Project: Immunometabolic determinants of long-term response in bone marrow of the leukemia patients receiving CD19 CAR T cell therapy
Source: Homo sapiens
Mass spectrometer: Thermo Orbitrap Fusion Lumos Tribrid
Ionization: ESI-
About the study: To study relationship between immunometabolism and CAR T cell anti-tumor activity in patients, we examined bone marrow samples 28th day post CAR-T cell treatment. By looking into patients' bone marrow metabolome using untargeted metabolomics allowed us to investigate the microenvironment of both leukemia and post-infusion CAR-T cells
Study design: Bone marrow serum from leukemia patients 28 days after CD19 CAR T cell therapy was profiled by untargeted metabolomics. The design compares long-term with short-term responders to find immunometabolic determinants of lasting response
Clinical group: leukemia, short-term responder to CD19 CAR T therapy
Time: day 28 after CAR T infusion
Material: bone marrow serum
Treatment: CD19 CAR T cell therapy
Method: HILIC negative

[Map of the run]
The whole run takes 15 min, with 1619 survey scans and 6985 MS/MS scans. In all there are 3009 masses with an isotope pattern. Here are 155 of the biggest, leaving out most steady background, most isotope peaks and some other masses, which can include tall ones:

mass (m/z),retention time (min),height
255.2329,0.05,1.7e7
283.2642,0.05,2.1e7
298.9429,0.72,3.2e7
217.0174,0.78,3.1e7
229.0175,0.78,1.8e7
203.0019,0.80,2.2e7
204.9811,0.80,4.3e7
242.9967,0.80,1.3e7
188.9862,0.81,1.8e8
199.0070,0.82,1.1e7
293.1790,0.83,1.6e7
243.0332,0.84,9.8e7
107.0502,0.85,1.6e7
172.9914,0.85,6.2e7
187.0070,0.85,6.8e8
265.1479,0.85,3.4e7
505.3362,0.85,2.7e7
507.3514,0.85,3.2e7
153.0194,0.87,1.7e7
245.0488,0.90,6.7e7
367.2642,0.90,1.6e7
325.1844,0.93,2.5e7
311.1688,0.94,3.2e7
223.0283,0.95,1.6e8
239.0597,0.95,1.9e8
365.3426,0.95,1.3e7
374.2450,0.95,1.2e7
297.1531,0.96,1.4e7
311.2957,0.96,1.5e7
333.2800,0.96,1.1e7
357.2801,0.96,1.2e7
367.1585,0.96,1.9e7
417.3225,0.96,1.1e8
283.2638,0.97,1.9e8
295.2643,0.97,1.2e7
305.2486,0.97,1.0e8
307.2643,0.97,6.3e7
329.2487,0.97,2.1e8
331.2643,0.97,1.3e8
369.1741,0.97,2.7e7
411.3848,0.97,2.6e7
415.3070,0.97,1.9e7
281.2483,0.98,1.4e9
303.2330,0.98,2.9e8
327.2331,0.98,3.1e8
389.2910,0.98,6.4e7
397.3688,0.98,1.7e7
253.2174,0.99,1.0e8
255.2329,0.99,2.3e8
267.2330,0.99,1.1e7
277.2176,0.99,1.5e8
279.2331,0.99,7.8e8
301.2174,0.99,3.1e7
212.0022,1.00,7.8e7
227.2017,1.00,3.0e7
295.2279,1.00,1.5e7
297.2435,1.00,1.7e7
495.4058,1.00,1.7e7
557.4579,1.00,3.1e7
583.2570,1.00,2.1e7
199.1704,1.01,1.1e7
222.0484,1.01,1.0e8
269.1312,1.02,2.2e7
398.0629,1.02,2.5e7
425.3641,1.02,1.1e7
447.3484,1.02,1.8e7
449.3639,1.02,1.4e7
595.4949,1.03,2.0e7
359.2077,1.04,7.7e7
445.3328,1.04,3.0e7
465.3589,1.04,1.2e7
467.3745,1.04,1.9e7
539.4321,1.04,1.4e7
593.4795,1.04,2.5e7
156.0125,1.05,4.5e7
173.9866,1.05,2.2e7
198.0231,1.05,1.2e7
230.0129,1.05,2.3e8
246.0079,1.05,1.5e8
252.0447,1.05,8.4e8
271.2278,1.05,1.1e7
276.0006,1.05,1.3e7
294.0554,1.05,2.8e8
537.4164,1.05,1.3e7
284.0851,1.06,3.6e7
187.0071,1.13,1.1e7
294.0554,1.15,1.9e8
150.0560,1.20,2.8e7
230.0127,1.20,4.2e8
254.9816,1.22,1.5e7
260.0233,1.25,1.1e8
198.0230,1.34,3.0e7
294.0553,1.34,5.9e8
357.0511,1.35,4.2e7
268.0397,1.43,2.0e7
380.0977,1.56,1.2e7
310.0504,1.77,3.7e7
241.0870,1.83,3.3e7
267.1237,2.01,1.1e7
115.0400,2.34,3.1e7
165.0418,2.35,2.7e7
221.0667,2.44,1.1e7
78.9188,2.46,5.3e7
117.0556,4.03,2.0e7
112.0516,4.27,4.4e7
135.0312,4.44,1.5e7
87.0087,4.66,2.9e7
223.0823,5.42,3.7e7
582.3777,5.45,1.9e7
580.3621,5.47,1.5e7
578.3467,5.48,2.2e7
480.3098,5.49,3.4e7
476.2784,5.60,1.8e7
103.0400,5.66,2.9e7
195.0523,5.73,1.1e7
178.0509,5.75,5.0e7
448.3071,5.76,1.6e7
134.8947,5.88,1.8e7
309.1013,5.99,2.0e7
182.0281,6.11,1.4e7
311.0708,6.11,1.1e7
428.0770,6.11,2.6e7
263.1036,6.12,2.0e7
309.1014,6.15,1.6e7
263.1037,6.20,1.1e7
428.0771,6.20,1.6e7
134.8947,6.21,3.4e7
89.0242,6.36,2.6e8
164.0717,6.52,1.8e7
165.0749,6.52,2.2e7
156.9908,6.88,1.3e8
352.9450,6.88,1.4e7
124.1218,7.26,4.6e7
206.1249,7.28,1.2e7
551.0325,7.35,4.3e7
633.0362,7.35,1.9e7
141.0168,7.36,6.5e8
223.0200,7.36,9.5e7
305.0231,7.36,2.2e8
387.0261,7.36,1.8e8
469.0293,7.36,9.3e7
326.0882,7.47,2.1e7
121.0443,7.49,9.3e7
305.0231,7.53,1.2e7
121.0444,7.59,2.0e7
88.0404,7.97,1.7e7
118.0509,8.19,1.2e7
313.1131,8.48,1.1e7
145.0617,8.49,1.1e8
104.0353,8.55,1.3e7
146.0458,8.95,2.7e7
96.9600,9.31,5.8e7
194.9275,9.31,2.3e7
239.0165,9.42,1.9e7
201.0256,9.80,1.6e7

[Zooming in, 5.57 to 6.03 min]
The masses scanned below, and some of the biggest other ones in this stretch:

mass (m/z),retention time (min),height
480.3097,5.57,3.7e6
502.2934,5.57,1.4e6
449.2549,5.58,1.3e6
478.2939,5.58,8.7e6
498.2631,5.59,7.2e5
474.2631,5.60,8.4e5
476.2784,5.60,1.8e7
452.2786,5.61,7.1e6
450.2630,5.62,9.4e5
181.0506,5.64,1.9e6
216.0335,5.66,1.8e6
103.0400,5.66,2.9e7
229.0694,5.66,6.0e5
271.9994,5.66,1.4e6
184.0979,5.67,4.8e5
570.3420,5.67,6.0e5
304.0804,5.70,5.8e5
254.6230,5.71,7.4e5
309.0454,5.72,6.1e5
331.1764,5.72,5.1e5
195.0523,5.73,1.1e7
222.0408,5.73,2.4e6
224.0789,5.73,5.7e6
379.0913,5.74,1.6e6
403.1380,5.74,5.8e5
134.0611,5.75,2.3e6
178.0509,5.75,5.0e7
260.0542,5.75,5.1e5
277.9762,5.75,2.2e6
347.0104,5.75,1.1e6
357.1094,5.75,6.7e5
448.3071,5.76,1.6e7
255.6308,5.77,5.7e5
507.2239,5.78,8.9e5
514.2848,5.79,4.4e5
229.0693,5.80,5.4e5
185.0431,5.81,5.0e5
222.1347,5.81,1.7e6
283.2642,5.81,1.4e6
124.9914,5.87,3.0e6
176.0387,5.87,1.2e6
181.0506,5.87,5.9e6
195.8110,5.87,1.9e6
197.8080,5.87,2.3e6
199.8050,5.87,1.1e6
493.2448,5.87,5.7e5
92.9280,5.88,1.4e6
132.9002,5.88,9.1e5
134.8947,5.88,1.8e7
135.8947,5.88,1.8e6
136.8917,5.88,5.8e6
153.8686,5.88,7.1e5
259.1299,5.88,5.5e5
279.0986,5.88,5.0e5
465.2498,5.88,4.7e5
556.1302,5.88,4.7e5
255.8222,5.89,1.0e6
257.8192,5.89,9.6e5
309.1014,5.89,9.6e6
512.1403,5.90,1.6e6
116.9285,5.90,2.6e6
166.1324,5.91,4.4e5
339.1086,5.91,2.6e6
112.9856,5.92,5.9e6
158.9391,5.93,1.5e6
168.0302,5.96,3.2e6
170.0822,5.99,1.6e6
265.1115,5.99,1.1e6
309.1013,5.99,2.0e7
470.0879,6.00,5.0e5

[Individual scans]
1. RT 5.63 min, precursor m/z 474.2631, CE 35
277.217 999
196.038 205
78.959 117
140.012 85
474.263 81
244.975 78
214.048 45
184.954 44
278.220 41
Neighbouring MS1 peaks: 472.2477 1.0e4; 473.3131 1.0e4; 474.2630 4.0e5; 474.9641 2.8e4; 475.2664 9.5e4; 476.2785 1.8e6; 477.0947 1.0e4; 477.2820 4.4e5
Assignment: LPE 18:3, C23H42NO7P, [M-H]-; lysophosphatidylethanolamine by its class-specific fragments.

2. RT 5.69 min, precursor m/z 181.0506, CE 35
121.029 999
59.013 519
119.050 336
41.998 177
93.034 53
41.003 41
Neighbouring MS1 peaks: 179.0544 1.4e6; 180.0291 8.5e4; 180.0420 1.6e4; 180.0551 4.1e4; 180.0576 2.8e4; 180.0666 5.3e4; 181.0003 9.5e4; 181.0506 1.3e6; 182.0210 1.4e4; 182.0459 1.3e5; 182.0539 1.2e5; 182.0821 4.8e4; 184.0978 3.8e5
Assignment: The ion is C9H9O4-.

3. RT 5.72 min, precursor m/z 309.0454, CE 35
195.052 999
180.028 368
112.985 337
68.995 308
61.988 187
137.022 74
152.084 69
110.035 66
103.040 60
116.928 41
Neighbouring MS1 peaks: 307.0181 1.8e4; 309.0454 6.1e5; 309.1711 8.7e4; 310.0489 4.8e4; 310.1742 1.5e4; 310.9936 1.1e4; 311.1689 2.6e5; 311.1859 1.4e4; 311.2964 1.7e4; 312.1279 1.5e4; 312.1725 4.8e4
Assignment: The ion is C9H8F3N4O5-. Likely class: Imidazopyrimidines. Another ion of the same compound would help confirm this.

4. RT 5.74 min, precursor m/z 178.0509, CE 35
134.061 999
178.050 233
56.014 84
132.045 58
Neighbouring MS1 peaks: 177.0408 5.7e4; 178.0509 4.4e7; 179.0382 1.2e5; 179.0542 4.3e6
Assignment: The ion is C9H8NO3-.

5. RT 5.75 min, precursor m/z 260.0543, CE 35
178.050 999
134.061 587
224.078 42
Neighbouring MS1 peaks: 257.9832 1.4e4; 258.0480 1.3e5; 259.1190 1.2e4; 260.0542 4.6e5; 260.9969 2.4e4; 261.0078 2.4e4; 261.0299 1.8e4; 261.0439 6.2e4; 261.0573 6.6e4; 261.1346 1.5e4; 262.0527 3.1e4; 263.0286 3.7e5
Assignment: Elutes with scan 4, and the two masses fit one molecule, C9H9NO3, as [M-H]- there and [M-H+CH3COONa]- here. Without that clue: Formula candidates: C11H9F3NO3- 0.26.

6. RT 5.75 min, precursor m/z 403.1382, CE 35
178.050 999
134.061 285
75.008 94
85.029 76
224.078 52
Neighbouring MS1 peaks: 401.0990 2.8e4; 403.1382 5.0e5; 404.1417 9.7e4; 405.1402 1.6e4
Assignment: Low-mass fragments fit 85.029 C4H5O2-, 75.008 C2H3O3-.

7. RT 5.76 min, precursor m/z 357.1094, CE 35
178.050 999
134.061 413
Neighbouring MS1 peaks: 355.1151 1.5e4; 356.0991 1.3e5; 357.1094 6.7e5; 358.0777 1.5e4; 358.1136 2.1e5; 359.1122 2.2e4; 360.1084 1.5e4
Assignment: Appears at about the same time as scan 4, and together they fit one molecule, C9H9NO3, as [M-H]- there and [2M-H]- here. The ion is then C18H17N2O6-.

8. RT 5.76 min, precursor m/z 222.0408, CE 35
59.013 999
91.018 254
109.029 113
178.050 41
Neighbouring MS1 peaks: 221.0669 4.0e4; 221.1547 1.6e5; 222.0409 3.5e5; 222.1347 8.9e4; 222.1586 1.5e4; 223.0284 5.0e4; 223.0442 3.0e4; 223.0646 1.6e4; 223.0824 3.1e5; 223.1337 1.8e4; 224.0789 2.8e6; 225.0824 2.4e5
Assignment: Likely formula C10H9NO5 ([M-H]-, ion C10H8NO5-).
Ranked candidates for C10H9NO5 [M-H]-:
32% O=C(O)CNC(=O)c1ccc2c(c1)OCO2
68% something else

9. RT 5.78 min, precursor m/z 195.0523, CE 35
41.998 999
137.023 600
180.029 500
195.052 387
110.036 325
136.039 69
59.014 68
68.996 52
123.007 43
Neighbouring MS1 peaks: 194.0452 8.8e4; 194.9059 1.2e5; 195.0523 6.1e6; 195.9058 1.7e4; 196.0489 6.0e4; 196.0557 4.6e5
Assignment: The ion is C7H7N4O3-.

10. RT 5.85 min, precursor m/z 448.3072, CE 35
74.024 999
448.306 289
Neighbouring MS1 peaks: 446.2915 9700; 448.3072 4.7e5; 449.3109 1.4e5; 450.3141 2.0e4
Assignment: Likely Glycoursodeoxycholic acid, CC(CCC(=O)NCC(=O)O)C1CCC2C3C(O)CC4CC(O)CCC4(C)C3CCC12C or a close isomer (C26H43NO5, [M-H]-). Likely class: Steroids and steroid derivatives.

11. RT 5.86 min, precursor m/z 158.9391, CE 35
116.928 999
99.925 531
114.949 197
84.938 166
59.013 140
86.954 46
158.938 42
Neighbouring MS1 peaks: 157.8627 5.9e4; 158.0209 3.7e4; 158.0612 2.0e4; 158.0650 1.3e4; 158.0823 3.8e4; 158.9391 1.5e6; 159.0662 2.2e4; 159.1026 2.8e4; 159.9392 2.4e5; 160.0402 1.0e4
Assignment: Reads as inorganic or metal-containing ion.

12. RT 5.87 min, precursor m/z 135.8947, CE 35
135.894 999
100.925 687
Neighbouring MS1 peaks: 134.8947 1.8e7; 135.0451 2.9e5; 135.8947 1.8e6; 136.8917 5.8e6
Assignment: Reads as inorganic or metal-containing ion.

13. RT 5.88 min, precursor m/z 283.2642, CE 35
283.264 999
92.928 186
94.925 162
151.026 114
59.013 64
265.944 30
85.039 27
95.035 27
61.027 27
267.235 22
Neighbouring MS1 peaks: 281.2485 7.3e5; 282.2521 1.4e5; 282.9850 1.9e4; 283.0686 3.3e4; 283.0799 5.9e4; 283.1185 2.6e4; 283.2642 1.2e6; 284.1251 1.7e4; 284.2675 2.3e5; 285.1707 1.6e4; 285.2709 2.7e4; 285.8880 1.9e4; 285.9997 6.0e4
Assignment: Likely formula C18H36O2 ([M-H]-, ion C18H35O2-).

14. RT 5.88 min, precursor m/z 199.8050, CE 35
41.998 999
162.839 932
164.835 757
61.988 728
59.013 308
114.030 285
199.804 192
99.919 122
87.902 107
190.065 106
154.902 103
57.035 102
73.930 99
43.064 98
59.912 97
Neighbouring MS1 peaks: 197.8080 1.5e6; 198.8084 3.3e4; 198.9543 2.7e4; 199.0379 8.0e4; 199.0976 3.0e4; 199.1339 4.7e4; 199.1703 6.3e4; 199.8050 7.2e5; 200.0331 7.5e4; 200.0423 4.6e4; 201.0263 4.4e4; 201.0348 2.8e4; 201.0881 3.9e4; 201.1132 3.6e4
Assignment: Reads as inorganic or metal-containing ion.

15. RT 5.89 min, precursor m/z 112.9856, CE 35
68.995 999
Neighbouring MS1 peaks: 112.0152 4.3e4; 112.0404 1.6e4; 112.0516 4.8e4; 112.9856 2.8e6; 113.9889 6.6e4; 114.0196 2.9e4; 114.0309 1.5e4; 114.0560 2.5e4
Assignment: Tentatively Trifluoroacetic acid, O=C(O)C(F)(F)F or a related isomer (C2HF3O2, [M-H]-). Likely class: Carboxylic acids and derivatives.
Ranked candidates for C2HF3O2 [M-H]-:
49% Trifluoroacetic acid, O=C(O)C(F)(F)F
51% something else

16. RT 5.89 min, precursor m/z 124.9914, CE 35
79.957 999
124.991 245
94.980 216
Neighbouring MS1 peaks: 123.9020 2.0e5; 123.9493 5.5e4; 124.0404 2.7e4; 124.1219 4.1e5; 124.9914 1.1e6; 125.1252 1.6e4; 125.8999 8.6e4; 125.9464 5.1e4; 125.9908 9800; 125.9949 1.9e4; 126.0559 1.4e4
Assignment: Likely Isethionic acid, O=S(=O)(O)CCO (C2H6O4S, [M-H]-). Likely class: Organic sulfonic acids and derivatives.
Ranked candidates for C2H6O4S [M-H]-:
89% Isethionic acid, O=S(=O)(O)CCO
11% something else

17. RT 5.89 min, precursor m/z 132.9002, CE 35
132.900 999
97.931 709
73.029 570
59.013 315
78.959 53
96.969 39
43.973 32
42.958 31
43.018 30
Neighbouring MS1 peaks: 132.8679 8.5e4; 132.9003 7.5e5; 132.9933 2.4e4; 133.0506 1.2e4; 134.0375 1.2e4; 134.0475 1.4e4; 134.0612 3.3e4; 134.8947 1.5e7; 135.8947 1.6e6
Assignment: No annotation.

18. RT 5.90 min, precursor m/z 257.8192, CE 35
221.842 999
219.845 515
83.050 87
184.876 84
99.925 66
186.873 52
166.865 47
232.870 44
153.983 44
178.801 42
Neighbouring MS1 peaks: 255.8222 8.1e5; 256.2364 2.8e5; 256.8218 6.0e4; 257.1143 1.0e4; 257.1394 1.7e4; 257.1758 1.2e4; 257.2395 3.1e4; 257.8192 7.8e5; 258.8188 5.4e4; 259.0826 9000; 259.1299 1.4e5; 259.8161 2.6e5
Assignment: Reads as inorganic or metal-containing ion.

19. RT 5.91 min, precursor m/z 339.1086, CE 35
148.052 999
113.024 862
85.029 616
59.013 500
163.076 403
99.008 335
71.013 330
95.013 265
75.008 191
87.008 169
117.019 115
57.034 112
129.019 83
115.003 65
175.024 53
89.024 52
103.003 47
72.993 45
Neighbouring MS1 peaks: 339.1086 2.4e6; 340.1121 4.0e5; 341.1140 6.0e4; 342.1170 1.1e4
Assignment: Likely formula C16H20O8 ([M-H]-, ion C16H19O8-). Likely class: Organooxygen compounds.

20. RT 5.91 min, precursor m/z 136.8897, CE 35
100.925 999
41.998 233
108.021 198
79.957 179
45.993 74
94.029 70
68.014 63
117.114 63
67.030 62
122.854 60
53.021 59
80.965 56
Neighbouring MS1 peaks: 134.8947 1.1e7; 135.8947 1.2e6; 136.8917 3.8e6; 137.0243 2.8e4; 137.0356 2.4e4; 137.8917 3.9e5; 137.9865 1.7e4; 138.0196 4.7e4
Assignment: Reads as inorganic or metal-containing ion. A better scan would help confirm this.

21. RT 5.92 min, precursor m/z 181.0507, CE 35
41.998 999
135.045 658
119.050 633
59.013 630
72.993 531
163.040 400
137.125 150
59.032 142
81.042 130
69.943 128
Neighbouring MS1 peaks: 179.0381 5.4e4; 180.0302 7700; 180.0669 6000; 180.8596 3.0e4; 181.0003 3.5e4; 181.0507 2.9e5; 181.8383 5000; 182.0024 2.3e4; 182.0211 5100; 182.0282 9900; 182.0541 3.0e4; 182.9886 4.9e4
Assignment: The ion is C9H9O4-.

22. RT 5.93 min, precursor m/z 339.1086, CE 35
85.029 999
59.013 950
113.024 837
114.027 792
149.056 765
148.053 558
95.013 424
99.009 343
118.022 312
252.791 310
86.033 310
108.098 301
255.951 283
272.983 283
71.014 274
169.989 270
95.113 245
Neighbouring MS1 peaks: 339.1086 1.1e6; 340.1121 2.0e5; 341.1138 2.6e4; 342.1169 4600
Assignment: Likely formula C16H20O8 ([M-H]-, ion C16H19O8-).
Ranked candidates for C16H20O8 [M-H]-:
8% isoeugenol-O-glucuronide, CC=Cc1ccc(OC2OC(C(=O)O)C(O)C(O)C2O)c(OC)c1
7% COC1OC(C(=O)O)C(O)C(OCc2ccccc2)C1OC(C)=O
85% something else

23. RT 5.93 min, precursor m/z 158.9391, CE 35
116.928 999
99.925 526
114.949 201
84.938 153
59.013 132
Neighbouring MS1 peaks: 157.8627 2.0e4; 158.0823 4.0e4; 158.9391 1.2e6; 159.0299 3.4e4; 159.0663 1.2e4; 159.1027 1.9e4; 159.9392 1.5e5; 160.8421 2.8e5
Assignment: Reads as inorganic or metal-containing ion.

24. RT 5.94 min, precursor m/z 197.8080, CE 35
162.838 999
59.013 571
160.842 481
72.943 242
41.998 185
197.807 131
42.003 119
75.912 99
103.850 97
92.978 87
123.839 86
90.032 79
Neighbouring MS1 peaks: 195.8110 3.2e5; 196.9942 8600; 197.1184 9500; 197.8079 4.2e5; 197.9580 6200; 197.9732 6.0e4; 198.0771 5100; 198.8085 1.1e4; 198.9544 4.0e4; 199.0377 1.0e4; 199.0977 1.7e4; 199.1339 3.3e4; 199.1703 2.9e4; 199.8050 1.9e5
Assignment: Reads as inorganic or metal-containing ion.

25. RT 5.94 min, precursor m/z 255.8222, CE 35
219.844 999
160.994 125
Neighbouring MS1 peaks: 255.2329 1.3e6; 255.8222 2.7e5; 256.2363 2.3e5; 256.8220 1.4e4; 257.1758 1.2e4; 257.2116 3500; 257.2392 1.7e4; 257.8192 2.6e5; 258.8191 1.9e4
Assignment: Reads as inorganic or metal-containing ion. A better scan would help confirm this. The spectrum may be mixed.

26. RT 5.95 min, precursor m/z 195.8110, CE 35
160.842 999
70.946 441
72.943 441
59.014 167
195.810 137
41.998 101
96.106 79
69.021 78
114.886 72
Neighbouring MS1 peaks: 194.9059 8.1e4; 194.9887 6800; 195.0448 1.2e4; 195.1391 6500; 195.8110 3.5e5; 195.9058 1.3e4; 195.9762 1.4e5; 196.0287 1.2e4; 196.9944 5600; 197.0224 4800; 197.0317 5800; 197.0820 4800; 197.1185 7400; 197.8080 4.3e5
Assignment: Reads as inorganic or metal-containing ion.

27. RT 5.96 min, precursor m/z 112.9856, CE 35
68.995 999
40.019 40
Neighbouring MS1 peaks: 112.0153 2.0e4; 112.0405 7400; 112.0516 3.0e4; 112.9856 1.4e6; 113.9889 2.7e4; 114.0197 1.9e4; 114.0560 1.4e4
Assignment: Tentatively Trifluoroacetic acid, O=C(O)C(F)(F)F or a related isomer (C2HF3O2, [M-H]-). Likely class: Carboxylic acids and derivatives.
Ranked candidates for C2HF3O2 [M-H]-:
49% Trifluoroacetic acid, O=C(O)C(F)(F)F
51% something else

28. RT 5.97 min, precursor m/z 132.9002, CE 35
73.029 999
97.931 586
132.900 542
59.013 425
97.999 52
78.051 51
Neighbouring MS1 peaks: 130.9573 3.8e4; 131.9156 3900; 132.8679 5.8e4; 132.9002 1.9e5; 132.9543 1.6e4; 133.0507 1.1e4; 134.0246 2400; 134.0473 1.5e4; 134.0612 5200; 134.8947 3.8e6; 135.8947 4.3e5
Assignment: Unknown.

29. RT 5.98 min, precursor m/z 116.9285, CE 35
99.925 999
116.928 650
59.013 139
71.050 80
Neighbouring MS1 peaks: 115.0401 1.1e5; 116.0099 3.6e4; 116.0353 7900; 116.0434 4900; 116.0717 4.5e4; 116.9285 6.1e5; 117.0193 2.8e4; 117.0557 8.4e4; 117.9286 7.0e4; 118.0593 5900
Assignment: No annotation.

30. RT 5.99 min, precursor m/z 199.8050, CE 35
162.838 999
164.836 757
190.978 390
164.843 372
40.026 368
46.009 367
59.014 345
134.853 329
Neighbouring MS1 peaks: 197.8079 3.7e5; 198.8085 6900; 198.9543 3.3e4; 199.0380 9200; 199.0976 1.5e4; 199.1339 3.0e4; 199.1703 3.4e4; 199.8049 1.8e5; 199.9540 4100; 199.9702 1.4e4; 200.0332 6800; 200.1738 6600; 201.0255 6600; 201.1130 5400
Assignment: Reads as inorganic or metal-containing ion.

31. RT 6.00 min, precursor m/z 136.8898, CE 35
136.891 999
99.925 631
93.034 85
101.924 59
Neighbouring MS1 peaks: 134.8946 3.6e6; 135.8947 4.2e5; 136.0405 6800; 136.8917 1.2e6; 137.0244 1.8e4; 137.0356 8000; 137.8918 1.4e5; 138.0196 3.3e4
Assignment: Reads as inorganic or metal-containing ion.

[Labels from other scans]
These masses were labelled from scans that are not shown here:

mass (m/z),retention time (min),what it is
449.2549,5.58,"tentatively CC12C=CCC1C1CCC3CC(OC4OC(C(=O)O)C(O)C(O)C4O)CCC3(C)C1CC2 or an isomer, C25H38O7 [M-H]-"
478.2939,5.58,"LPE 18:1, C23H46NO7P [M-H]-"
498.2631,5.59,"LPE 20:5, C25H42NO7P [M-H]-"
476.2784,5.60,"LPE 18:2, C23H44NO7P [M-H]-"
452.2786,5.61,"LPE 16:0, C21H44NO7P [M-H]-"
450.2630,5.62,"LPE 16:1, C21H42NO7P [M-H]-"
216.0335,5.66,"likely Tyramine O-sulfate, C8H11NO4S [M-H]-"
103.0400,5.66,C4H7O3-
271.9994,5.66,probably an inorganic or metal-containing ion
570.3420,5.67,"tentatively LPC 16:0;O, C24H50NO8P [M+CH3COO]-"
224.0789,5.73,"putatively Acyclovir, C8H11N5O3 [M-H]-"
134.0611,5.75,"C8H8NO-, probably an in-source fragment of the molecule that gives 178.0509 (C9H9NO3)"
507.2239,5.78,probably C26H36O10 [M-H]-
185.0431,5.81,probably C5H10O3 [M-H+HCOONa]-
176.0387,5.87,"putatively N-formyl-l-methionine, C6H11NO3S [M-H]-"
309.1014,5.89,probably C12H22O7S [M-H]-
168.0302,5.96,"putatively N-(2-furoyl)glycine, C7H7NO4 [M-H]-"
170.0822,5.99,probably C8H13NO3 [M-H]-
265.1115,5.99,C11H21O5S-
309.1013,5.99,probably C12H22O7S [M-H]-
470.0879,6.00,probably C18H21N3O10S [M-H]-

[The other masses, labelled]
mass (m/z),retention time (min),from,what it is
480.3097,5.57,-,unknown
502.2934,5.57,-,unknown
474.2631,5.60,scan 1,"LPE 18:3, C23H42NO7P [M-H]-"
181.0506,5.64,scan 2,C9H9O4-
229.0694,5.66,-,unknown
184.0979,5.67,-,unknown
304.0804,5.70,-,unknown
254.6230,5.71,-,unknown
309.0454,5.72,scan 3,probably C9H8F3N4O5-
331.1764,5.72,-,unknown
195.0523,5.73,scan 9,C7H7N4O3-
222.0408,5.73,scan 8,probably C10H9NO5 [M-H]-
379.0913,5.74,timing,probably [2M+Na-2H]- of the molecule that gives 178.0509 (C9H9NO3)
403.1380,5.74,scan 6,unknown
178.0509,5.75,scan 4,"C9H8NO3-, which with 260.0542, 357.1094, 379.0913 and 134.0611 fits [M-H]- of C9H9NO3"
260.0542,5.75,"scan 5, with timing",probably [M-H+CH3COONa]- of the molecule that gives 178.0509 (C9H9NO3)
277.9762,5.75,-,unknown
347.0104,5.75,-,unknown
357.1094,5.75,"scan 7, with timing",probably [2M-H]- of the molecule that gives 178.0509 (C9H9NO3)
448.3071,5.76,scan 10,"likely Glycoursodeoxycholic acid or an isomer, C26H43NO5 [M-H]-"
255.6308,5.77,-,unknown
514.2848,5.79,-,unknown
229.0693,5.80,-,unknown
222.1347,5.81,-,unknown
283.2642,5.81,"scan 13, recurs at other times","probably C18H36O2 [M-H]- (perhaps background, or a peak's tail)"
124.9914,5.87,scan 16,"likely Isethionic acid, C2H6O4S [M-H]-"
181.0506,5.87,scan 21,C9H9O4-
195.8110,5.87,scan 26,probably an inorganic or metal-containing ion
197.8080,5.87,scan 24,probably an inorganic or metal-containing ion
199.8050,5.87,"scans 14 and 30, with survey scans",probably an isotope peak of 197.8080
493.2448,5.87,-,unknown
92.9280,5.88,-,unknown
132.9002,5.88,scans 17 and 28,unknown
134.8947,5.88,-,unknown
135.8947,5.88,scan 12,probably an inorganic or metal-containing ion
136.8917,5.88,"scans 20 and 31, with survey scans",probably an isotope peak of 134.8947
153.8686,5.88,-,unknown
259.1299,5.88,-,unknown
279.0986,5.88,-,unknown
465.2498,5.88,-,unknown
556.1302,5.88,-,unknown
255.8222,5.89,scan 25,probably an inorganic or metal-containing ion
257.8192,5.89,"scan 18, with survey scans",probably an isotope peak of 255.8222
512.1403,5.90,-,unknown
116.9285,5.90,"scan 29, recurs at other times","unknown (perhaps background, or a peak's tail)"
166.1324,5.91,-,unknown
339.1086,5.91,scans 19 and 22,probably C16H20O8 [M-H]-
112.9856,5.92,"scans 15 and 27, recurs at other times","tentatively Trifluoroacetic acid or an isomer, C2HF3O2 [M-H]-, usually a lab contaminant (perhaps background, or a peak's tail)"
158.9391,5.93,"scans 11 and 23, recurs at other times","probably an inorganic or metal-containing ion (perhaps background, or a peak's tail)"

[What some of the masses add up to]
- At 5.75 min, 5 masses probably come from one molecule, C9H9NO3: 178.0509 [M-H]-, 260.0542 [M-H+CH3COONa]-, 357.1094 [2M-H]-, 379.0913 [2M+Na-2H]- and 134.0611 fragment.